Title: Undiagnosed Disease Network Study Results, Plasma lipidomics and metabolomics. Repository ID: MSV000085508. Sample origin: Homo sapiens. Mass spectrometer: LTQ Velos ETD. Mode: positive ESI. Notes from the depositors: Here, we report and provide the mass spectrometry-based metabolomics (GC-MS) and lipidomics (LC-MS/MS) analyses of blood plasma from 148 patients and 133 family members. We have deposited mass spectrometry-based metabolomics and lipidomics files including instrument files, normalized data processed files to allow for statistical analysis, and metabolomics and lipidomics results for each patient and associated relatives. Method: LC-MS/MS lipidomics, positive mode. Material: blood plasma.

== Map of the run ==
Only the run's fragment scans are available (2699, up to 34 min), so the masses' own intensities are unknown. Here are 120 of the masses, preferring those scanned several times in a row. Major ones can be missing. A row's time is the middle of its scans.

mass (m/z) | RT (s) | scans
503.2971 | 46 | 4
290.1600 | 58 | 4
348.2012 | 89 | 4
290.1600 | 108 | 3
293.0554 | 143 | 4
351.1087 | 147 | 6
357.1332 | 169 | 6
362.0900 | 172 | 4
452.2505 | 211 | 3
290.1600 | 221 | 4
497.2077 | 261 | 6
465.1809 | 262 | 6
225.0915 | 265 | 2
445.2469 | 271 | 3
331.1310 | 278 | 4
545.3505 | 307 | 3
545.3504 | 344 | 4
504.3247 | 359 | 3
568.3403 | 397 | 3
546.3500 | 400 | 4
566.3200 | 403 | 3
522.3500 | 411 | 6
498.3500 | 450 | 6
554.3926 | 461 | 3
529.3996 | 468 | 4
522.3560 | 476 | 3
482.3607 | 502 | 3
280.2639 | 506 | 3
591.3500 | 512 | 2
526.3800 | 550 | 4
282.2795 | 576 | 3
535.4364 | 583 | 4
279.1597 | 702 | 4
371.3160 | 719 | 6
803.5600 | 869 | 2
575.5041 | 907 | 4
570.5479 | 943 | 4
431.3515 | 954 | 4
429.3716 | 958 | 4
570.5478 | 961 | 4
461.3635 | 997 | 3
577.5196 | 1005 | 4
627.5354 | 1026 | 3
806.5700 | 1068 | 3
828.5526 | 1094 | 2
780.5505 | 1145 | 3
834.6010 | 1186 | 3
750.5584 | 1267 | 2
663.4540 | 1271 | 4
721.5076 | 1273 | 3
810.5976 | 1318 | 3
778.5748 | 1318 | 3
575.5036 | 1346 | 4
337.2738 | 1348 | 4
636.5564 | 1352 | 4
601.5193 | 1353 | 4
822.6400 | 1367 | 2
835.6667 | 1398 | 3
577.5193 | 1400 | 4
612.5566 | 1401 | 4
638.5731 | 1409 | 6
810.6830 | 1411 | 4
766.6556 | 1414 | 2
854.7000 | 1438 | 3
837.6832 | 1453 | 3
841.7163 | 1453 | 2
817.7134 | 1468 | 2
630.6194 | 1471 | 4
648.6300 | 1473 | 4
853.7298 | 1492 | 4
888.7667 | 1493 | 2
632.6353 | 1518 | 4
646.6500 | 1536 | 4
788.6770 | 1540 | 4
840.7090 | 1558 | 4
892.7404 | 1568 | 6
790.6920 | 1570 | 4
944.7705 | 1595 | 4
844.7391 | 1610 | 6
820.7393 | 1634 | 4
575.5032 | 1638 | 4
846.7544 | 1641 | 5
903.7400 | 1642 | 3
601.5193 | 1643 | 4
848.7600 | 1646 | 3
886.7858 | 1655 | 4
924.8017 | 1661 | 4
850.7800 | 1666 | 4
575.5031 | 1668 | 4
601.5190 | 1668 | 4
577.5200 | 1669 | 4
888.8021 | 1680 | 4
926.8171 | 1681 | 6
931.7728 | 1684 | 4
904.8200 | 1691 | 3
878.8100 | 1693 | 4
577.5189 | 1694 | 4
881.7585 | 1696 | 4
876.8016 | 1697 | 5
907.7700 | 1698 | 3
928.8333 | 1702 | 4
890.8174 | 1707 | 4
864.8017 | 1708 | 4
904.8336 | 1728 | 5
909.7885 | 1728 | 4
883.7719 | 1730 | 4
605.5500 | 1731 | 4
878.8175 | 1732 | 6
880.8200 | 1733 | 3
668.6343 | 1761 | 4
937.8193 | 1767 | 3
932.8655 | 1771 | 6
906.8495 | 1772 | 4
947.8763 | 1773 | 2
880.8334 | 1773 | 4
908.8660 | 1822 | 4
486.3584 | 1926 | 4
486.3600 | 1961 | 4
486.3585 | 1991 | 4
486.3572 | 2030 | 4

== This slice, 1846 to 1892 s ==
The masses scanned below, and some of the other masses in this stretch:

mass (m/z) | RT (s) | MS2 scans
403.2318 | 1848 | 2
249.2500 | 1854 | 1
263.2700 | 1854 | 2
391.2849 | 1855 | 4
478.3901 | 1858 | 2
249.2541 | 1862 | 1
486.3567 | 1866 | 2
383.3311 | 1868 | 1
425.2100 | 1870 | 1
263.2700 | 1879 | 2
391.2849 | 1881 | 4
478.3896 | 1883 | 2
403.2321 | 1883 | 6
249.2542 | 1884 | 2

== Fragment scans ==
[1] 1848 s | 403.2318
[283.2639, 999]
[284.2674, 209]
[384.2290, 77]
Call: Best ion formula, uncertain: C20H35O8+. This scan alone may not settle the call. Estimated probability 0.69.

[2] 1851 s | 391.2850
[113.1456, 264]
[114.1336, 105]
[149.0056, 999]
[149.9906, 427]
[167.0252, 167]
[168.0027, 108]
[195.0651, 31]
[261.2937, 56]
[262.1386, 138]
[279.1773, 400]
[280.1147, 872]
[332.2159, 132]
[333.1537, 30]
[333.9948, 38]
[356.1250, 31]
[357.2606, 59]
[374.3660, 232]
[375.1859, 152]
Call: Best ion formula, uncertain: C24H39O4+. This scan alone may not settle the call. Much of the strong signal is not assigned to this ion.

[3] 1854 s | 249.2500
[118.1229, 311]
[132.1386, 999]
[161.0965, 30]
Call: No confident formula. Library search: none.

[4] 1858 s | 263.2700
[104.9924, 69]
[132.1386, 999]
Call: Best ion formula, uncertain: C14H35N2O2+. Estimated probability 0.74.
Annotated peaks:
- 132.1386 C7H18NO+

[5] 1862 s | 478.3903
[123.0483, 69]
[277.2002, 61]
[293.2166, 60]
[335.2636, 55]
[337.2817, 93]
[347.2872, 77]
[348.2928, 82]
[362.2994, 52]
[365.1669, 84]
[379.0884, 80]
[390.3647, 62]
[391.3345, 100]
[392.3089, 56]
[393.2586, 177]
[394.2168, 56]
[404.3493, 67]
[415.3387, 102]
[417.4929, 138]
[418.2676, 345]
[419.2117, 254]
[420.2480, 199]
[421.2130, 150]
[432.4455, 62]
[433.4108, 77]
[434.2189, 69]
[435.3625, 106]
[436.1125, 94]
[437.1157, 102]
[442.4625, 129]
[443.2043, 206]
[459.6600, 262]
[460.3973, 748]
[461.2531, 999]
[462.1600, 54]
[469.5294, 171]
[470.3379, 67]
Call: Best ion formula, uncertain: C29H52NO4+. This scan alone may not settle the call. Much of the strong signal is not assigned to this ion.

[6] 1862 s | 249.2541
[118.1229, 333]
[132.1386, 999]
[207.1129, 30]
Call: Fragments with one fitting formula: 132.1386 C7H18NO+, 118.1229 C6H16NO+. No confident formula. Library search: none.

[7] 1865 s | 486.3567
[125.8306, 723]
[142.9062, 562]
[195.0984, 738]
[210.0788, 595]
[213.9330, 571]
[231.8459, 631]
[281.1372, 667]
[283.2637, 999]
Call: Best ion formula, uncertain: C30H48NO4+. This scan alone may not settle the call.

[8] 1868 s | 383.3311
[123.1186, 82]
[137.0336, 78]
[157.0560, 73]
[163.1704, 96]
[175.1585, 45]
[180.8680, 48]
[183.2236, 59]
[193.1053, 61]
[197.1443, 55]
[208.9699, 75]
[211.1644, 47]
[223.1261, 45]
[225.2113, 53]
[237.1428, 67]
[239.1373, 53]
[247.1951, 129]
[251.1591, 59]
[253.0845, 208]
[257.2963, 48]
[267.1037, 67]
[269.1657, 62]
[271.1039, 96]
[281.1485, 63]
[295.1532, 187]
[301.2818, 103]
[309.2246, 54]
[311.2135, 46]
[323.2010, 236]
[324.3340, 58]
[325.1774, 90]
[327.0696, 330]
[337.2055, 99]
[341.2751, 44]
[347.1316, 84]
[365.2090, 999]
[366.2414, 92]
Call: Best ion formula, uncertain: C27H43O+. This scan alone may not settle the call.

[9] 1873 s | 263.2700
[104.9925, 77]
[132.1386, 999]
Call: Best ion formula, uncertain: C14H35N2O2+. Estimated probability 0.74.
Annotated peaks:
- 132.1386 C7H18NO+

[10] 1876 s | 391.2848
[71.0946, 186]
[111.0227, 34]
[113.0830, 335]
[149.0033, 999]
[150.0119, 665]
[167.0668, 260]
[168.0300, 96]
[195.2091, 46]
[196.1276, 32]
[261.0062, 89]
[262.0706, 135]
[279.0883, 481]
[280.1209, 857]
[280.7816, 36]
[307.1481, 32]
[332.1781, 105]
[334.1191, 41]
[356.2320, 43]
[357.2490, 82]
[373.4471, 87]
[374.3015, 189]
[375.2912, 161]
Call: Best ion formula, uncertain: C24H39O4+. Much of the strong signal is not assigned to this ion.

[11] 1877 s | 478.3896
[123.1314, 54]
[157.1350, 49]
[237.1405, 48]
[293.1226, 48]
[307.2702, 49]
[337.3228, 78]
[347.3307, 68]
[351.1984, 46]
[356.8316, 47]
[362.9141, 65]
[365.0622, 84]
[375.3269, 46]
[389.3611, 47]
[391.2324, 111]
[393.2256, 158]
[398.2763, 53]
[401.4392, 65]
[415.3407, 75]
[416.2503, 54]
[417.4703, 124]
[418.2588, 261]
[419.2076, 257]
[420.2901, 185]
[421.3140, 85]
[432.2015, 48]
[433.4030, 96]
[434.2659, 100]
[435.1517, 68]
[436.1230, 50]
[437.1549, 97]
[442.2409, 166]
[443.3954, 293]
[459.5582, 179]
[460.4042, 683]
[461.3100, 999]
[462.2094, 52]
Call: Best ion formula, uncertain: C29H52NO4+. This scan alone may not settle the call. Much of the strong signal is not assigned to this ion.

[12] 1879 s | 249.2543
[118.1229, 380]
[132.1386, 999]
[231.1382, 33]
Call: Fragments with one fitting formula: 132.1386 C7H18NO+, 118.1229 C6H16NO+. No confident formula. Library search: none.

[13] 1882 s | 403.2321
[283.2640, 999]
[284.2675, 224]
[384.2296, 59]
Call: Best ion formula, uncertain: C20H35O8+. Estimated probability 0.55.

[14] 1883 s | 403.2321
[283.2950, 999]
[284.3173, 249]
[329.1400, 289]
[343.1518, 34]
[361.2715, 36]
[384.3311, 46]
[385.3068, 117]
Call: Best ion formula, uncertain: C20H35O8+. This scan alone may not settle the call. Much of the strong signal is not assigned to this ion.

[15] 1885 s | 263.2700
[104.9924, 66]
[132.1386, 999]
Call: Best ion formula, uncertain: C14H35N2O2+. Estimated probability 0.74.
Annotated peaks:
- 132.1386 C7H18NO+

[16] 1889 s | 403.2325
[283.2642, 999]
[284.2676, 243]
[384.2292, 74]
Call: Best ion formula, uncertain: C20H35O8+. Estimated probability 0.78.

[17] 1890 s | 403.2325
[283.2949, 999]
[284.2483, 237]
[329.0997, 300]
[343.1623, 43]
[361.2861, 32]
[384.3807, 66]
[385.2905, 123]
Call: Best ion formula, uncertain: C20H35O8+. This scan alone may not settle the call. Much of the strong signal is not assigned to this ion.

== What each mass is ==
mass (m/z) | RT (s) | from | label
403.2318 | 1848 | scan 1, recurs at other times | tentatively C20H35O8+ (perhaps background, or a peak's tail)
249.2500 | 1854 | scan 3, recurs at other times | not assigned (perhaps background, or a peak's tail)
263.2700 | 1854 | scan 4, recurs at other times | tentatively C14H35N2O2+ (perhaps background, or a peak's tail)
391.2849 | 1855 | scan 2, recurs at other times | tentatively C24H39O4+ (the spectrum may be mixed) (perhaps background, or a peak's tail)
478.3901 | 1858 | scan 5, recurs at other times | tentatively C29H52NO4+ (the spectrum may be mixed) (perhaps background, or a peak's tail)
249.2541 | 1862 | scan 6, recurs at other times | not assigned (perhaps background, or a peak's tail)
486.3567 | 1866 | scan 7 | tentatively C30H48NO4+
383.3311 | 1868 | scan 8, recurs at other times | tentatively C27H43O+ (perhaps background, or a peak's tail)
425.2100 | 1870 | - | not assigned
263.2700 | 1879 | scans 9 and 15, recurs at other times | tentatively C14H35N2O2+ (perhaps background, or a peak's tail)
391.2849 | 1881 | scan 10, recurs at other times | tentatively C24H39O4+ (the spectrum may be mixed) (perhaps background, or a peak's tail)
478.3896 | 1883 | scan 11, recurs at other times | tentatively C29H52NO4+ (the spectrum may be mixed) (perhaps background, or a peak's tail)
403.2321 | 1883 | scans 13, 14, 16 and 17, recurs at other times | tentatively C20H35O8+ (perhaps background, or a peak's tail)
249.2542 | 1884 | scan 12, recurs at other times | not assigned (perhaps background, or a peak's tail)